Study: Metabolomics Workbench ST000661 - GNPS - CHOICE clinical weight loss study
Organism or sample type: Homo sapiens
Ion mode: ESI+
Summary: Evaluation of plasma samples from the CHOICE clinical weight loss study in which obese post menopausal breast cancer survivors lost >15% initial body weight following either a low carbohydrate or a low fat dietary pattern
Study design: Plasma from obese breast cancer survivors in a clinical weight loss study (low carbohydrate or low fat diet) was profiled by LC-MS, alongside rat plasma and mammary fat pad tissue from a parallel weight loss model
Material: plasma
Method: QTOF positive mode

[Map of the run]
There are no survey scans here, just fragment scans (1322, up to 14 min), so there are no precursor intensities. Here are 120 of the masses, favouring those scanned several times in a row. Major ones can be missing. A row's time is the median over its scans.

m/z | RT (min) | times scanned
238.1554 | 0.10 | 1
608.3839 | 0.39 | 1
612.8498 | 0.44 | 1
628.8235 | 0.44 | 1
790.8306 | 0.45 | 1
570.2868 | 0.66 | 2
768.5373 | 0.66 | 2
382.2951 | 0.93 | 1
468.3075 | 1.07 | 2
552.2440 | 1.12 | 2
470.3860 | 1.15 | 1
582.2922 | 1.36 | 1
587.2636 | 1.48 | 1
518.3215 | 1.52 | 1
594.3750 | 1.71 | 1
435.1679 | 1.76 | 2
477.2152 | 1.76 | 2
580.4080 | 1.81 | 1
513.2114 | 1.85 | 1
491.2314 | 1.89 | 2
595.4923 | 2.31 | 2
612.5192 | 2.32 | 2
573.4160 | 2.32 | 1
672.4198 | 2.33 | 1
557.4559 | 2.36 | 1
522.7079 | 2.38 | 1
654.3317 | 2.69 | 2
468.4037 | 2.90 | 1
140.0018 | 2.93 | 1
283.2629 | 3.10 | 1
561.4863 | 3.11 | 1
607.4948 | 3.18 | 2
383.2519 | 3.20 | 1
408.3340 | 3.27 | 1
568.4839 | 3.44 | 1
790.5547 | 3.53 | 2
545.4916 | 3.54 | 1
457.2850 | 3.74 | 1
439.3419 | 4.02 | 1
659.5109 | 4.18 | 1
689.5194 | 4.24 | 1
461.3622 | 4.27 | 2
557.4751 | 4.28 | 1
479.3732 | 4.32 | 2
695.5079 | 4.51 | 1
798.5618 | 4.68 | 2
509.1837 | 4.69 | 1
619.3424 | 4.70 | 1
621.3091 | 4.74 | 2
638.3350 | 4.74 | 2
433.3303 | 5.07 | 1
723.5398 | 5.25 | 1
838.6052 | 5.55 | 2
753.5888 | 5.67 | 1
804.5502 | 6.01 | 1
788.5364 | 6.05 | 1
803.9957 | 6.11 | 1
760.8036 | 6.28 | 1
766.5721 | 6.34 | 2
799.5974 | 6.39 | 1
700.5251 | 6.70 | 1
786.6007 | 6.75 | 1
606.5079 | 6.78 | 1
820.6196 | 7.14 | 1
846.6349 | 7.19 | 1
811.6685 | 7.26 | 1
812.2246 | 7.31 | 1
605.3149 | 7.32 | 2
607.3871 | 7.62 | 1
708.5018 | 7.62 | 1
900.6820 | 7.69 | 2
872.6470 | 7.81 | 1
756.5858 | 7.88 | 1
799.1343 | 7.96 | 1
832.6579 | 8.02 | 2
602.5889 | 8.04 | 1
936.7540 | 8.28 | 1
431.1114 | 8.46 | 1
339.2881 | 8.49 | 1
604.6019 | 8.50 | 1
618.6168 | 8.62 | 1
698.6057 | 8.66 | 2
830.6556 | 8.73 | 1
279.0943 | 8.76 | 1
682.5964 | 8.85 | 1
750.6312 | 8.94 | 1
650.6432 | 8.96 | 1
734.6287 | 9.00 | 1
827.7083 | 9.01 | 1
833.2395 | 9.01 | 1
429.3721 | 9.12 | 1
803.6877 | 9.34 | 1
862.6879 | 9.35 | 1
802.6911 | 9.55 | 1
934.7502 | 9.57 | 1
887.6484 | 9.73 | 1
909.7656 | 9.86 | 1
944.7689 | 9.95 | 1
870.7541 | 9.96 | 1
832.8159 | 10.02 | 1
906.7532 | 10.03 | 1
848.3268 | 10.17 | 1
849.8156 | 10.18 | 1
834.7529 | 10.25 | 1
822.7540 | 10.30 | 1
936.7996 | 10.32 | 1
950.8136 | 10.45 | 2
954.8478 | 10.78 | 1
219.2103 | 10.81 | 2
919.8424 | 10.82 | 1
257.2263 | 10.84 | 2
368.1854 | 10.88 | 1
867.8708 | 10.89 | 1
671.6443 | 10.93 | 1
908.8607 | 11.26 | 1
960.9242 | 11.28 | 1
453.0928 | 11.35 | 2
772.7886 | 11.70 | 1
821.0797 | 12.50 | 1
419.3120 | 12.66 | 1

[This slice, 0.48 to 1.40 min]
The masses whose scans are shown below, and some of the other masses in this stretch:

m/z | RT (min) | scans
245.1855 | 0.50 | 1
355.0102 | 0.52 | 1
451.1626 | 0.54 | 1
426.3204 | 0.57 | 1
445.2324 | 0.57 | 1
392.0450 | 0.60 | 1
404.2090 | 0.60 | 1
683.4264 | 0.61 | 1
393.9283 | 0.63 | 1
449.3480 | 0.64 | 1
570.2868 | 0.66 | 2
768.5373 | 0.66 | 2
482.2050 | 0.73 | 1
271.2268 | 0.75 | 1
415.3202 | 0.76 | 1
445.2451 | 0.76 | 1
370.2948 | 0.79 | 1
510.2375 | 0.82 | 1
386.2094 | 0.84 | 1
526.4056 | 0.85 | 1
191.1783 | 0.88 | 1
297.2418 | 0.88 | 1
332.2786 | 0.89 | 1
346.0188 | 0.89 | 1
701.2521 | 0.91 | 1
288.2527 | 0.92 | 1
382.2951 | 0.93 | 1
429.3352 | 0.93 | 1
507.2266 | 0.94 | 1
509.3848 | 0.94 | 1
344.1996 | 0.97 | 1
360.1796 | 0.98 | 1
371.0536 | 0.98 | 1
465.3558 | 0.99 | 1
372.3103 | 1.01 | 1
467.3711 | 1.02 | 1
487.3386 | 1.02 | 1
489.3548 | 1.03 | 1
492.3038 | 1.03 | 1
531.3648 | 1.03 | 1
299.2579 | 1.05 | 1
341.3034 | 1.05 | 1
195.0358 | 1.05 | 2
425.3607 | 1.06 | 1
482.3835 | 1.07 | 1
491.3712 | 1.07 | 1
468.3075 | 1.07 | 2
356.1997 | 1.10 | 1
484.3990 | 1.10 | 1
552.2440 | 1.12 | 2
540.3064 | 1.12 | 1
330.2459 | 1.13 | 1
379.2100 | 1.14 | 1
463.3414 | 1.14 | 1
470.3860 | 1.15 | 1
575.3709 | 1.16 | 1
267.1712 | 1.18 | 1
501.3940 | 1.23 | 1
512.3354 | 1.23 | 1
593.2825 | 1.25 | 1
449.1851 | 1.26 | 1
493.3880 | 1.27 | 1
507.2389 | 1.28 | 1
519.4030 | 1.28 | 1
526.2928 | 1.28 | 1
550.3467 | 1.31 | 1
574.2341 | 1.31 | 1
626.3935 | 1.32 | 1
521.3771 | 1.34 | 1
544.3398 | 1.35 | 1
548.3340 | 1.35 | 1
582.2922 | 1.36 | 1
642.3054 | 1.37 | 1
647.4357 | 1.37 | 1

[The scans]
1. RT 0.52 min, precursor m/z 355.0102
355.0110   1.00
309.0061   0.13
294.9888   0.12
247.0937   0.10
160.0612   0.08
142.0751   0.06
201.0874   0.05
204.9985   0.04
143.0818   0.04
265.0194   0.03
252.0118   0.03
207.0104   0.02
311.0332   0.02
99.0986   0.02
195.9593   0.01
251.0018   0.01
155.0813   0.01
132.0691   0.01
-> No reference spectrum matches. No formula scored well. Mass differences fit CH2O2 to 309.0061. By mass alone: 143.0818 C6H11N2O2+.

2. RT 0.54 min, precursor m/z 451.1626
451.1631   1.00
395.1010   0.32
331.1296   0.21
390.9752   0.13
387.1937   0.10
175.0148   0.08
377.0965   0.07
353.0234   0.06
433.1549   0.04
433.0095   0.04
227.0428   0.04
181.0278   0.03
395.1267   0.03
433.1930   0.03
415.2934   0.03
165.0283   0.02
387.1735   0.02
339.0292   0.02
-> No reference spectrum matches. No formula scored well. Mass differences fit H2O to 433.1549, C4H8 to 395.1010.

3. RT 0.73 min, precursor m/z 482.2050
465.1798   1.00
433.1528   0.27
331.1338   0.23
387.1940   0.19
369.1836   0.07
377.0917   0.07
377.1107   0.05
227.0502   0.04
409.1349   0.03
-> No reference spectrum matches. No formula scored well. Mass differences fit NH3 to 465.1798.

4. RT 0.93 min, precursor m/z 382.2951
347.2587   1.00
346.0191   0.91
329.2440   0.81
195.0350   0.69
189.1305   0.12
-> Composition C22H40NO4+; not identified further.

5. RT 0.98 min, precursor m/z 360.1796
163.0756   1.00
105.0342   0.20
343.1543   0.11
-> Tentatively Di(propylene glycol) dibenzoate, CC(COCC(C)OC(=O)c1ccccc1)OC(=O)c1ccccc1 or a related isomer (C20H22O5, [M+NH4]+).
Fragment ions:
  m/z 343.1543 C20H23O5+
  m/z 163.0756 C10H11O2+
  m/z 105.0342 C7H5O+
Candidates for C20H22O5 [M+NH4]+, with the chance of each:
  Di(propylene glycol) dibenzoate, CC(COCC(C)OC(=O)c1ccccc1)OC(=O)c1ccccc1: 29%
  2-(2-benzoyloxypropoxy)propyl benzoate, CC(COC(=O)c1ccccc1)OCC(C)OC(=O)c1ccccc1: 10%
  2-(1-benzoyloxypropan-2-yloxy)propyl benzoate, CC(COC(=O)c1ccccc1)OC(C)COC(=O)c1ccccc1: 8%
  3-(3-benzoyloxypropoxy)propyl benzoate, O=C(OCCCOCCCOC(=O)c1ccccc1)c1ccccc1: 7%
  something else: 46%

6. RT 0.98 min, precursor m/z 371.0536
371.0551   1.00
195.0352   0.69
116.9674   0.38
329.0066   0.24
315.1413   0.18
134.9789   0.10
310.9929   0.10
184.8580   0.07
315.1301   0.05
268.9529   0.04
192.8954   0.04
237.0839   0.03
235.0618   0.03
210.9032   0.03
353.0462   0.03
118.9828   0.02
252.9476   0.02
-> Reads as metal adduct ion.

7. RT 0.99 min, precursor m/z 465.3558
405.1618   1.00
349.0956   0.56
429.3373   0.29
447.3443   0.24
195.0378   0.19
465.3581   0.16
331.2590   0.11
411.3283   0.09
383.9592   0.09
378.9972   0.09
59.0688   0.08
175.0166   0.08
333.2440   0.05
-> Tentative composition C28H49O5+. A better scan would help confirm this. Some main peaks are unassigned, so the spectrum may be mixed.

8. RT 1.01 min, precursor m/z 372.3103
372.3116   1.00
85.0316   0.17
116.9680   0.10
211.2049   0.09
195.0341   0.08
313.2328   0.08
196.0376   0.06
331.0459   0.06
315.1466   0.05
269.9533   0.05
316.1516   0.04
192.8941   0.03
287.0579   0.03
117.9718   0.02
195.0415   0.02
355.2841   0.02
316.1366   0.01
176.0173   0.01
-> Tentative composition C21H42NO4+.

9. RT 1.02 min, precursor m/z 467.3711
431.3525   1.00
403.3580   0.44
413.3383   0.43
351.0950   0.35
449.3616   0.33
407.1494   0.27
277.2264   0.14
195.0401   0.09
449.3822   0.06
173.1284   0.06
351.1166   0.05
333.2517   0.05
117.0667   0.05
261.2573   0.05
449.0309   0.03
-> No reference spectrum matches. No formula scored well. Mass differences fit H2O to 449.3616, 2 H2O to 431.3525, CH2O2 + H2O to 403.3580.

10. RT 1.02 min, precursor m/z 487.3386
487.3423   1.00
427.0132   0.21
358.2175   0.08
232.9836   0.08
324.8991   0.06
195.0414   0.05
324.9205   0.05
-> Tentative composition C28H48NaO5+. Another ion of the same compound would help confirm this.

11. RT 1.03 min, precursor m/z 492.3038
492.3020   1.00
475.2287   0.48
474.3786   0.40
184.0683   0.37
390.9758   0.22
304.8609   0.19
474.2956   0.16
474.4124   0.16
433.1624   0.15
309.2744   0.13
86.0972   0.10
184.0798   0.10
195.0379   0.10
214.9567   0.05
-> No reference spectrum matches. No formula scored well. Mass differences fit H2O to 474.2956. By mass alone: 86.0972 C5H12N+.

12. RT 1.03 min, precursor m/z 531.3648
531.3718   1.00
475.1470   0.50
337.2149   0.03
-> Tentative composition C32H51O6+. A better scan would help confirm this.

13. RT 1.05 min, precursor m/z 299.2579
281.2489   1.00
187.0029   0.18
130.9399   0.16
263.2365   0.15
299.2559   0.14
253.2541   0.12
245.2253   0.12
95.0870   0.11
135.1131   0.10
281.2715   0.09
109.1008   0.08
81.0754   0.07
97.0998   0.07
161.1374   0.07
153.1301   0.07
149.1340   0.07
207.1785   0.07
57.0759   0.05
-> Composition C18H35O3+; not identified further. A better scan would help confirm this.
Fragment ions:
  m/z 299.2559 C18H35O3+ precursor
  m/z 281.2489 C18H33O2+
  m/z 263.2365 C18H31O+
  m/z 253.2541 C17H33O+
  m/z 109.1008 C8H13+
Candidates for C18H34O3 [M+H]+, with the chance of each:
  10-Oxooctadecanoic acid, CCCCCCCCC(=O)CCCCCCCCC(=O)O: 17%
  12-Oxooctadecanoic acid, CCCCCCC(=O)CCCCCCCCCCC(=O)O: 9%
  9-Oxooctadecanoic acid, CCCCCCCCCC(=O)CCCCCCCC(=O)O: 4%
  11-Oxooctadecanoic acid, CCCCCCCC(=O)CCCCCCCCCC(=O)O: 3%
  something else: 67%

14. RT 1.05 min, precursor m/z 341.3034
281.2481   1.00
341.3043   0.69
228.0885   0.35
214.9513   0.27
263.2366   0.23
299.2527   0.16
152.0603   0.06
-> Tentative composition C21H41O3+. A better scan would help confirm this.
Fragment ions:
  m/z 341.3043 C21H41O3+ precursor
  m/z 281.2481 C18H33O2+
  m/z 263.2366 C18H31O+
Candidates for C21H40O3 [M+H]+, with the chance of each:
  propan-2-yl 8-(3-octyloxiran-2-yl)octanoate, CCCCCCCCC1OC1CCCCCCCC(=O)OC(C)C: 7%
  2,2-diethylhexanoyl 2,2-diethylheptanoate, CCCCCC(CC)(CC)C(=O)OC(=O)C(CC)(CC)CCCC: 4%
  something else: 89%

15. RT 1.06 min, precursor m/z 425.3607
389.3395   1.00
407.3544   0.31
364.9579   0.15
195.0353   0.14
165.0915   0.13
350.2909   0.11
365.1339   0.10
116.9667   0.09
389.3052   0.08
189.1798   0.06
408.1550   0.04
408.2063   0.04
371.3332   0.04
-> Tentative composition C26H49O4+. A better scan would help confirm this.

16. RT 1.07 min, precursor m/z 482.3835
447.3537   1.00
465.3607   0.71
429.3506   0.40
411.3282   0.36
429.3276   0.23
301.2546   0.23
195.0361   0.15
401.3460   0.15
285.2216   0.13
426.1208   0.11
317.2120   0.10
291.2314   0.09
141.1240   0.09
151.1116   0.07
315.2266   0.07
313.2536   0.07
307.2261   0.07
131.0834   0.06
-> Composition C28H52NO5+; not identified further. A better scan would help confirm this.

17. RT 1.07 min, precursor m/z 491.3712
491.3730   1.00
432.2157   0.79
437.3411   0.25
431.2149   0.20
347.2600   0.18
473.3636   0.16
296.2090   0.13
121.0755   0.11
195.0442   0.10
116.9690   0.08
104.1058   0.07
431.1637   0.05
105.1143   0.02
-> Tentative composition C30H51O5+. A better scan would help confirm this.

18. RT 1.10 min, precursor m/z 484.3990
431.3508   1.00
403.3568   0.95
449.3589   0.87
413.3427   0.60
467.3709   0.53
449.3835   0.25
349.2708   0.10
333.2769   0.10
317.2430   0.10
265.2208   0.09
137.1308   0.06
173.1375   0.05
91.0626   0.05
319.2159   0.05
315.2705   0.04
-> Ion C28H54NO5+, likely [M+NH4]+ of C28H50O5; structure open. A better scan would help confirm this.
Fragment ions:
  m/z 431.3508 C28H47O3+
  m/z 413.3427 C28H45O2+
  m/z 403.3568 C27H47O2+

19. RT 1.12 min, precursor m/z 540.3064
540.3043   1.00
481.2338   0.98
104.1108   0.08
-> Ion C26H48NNaO7P+, likely [M+Na]+ of C26H48NO7P; structure open. Class: Glycerophospholipids.
Fragment ions:
  m/z 540.3043 C26H48NNaO7P+ precursor
  m/z 481.2338 C23H39NaO7P+

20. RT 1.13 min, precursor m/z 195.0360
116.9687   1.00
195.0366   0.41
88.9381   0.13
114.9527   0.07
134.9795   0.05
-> Reads as inorganic or metal-containing ion.

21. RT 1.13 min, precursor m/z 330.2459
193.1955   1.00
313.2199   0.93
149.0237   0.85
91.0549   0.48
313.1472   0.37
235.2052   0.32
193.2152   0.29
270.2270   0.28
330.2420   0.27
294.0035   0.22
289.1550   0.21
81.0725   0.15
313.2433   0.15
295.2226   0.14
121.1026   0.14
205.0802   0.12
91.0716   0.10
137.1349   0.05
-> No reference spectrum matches. No formula scored well. Mass differences fit NH3 to 313.2199, C2H4O2 to 270.2270. By mass alone: 91.0549 C7H7+.

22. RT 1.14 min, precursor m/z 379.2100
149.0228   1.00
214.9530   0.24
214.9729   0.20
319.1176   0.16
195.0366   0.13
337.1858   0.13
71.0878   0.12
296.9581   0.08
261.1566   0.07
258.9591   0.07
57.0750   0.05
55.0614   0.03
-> Ion C21H31O6+, likely [M+H]+ of C21H30O6; structure open. A better scan would help confirm this.
Fragment ions:
  m/z 149.0228 C8H5O3+

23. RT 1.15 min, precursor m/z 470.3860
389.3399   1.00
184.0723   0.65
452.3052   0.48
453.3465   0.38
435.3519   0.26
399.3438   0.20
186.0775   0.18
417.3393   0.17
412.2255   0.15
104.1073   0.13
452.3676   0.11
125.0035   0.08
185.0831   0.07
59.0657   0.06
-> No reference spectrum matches. No formula scored well. Mass differences fit H2O + NH3 to 435.3519. By mass alone: 104.1073 C5H14NO+.

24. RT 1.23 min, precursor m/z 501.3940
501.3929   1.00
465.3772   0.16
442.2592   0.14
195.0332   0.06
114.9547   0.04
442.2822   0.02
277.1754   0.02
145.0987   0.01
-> Tentative composition C32H53O4+. A better scan would help confirm this.

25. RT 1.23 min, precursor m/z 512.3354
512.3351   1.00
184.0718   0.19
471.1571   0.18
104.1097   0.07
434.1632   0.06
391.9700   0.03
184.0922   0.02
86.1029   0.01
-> Composition C24H51NO8P+; not identified further. A better scan would help confirm this.

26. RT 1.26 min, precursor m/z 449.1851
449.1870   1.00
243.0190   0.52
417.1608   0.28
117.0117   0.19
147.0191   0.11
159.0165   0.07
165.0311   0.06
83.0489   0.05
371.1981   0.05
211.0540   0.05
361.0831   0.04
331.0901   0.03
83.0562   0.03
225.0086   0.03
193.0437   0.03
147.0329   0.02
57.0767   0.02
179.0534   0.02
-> Tentative composition C20H35O7P2+.
Fragment ions:
  m/z 449.1870 C20H35O7P2+ precursor
  m/z 417.1608 C19H31O6P2+
  m/z 243.0190 C6H13O6P2+
  m/z 225.0086 C6H11O5P2+
  m/z 165.0311 C5H10O4P+
  m/z 147.0329 C2H13O3P2+
  m/z 83.0489 C5H7O+

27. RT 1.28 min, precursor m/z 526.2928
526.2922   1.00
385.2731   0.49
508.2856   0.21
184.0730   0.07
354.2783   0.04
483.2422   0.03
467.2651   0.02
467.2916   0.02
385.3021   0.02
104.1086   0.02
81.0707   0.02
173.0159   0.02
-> Composition C27H45NO7P+; not identified further.

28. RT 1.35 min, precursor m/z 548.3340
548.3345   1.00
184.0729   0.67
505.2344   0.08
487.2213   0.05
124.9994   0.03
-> Ion C27H51NO8P+, likely [M+H]+ of C27H50NO8P; structure open.
Fragment ions:
  m/z 548.3345 C27H51NO8P+ precursor
  m/z 184.0729 C5H15NO4P+
  m/z 124.9994 C2H6O4P+

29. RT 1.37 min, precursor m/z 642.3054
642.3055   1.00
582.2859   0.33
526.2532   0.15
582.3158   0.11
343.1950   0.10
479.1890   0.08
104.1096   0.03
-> Tentatively Benzyl butyl phthalate, CCCCOC(=O)c1ccccc1C(=O)OCc1ccccc1 or a related isomer (C19H20O4, [2M+NH4]+). Another ion of the same compound would help confirm this.
Fragment ions:
  m/z 642.3055 C38H44NO8+ precursor
  m/z 582.2859 C36H40NO6+
  m/z 526.2532 C37H34O3+•
  m/z 479.1890 C31H27O5+
  m/z 343.1950 C24H25NO+•

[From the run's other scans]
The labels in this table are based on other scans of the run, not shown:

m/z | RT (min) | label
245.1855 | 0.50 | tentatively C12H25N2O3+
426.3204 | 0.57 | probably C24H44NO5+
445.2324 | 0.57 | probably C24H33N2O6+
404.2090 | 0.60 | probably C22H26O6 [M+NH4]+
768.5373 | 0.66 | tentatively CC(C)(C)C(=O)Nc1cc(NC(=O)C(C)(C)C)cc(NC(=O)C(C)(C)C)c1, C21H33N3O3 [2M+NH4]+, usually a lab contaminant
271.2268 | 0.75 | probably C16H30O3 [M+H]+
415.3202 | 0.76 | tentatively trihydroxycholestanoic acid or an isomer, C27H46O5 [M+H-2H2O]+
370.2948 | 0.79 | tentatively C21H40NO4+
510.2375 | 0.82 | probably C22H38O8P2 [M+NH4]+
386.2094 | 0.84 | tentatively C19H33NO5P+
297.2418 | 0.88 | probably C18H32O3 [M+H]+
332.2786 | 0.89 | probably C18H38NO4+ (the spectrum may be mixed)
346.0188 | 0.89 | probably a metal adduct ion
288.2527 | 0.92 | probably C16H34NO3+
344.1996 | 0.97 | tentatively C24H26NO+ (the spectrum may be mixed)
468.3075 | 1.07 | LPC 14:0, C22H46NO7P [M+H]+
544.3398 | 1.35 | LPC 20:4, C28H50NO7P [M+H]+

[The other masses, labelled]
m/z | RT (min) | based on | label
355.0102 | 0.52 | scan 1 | not assigned
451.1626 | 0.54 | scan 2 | not assigned
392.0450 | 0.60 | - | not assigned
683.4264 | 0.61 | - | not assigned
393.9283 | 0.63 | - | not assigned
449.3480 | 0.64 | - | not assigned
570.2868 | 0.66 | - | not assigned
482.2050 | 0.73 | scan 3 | not assigned
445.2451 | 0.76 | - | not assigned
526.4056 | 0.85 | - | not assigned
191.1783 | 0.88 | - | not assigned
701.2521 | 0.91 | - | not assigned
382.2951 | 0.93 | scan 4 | probably C22H40NO4+
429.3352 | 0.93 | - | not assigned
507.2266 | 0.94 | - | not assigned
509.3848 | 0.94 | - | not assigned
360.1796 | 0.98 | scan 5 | tentatively Di(propylene glycol) dibenzoate or an isomer, C20H22O5 [M+NH4]+, usually a lab contaminant
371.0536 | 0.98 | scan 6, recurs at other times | probably a metal adduct ion (perhaps background, or a peak's tail)
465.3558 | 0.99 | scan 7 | tentatively C28H49O5+ (the spectrum may be mixed)
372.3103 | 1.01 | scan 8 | tentatively C21H42NO4+
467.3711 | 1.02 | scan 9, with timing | probably [M+H]+ of the molecule that gives 484.3990 (C28H50O5)
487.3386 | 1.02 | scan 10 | tentatively C28H48NaO5+
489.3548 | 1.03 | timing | probably [M+Na]+ of the molecule that gives 484.3990 (C28H50O5)
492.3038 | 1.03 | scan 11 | not assigned
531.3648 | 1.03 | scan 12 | tentatively C32H51O6+
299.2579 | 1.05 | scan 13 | probably C18H35O3+
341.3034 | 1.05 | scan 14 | tentatively C21H41O3+
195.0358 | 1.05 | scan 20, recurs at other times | probably an inorganic or metal-containing ion (perhaps background, or a peak's tail)
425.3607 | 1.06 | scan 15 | tentatively C26H49O4+
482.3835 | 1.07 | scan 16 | probably C28H52NO5+
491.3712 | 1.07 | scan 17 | tentatively C30H51O5+
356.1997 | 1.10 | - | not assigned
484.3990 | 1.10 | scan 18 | probably C28H50O5 [M+NH4]+
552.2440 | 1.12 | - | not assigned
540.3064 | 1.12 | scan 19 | probably C26H48NO7P [M+Na]+
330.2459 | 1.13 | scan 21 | not assigned
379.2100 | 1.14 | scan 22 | probably C21H30O6 [M+H]+
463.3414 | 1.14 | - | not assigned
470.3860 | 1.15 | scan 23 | not assigned
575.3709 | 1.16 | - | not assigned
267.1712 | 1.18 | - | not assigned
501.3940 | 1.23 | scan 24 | tentatively C32H53O4+
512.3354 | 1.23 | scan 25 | probably C24H51NO8P+
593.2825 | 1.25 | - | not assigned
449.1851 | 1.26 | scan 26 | tentatively C20H35O7P2+
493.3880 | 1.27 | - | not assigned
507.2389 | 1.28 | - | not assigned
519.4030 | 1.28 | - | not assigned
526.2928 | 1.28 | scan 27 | probably C27H45NO7P+
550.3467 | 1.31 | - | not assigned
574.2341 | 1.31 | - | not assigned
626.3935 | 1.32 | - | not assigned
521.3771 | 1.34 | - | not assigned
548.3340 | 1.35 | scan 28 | probably C27H50NO8P [M+H]+
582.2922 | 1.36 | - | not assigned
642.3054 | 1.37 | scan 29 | tentatively Benzyl butyl phthalate or an isomer, C19H20O4 [2M+NH4]+, usually a lab contaminant
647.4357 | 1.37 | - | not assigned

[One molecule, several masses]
- At 1.10 min, 3 masses probably come from one molecule, C28H50O5: 484.3990 [M+NH4]+, 467.3711 [M+H]+ and 489.3548 [M+Na]+.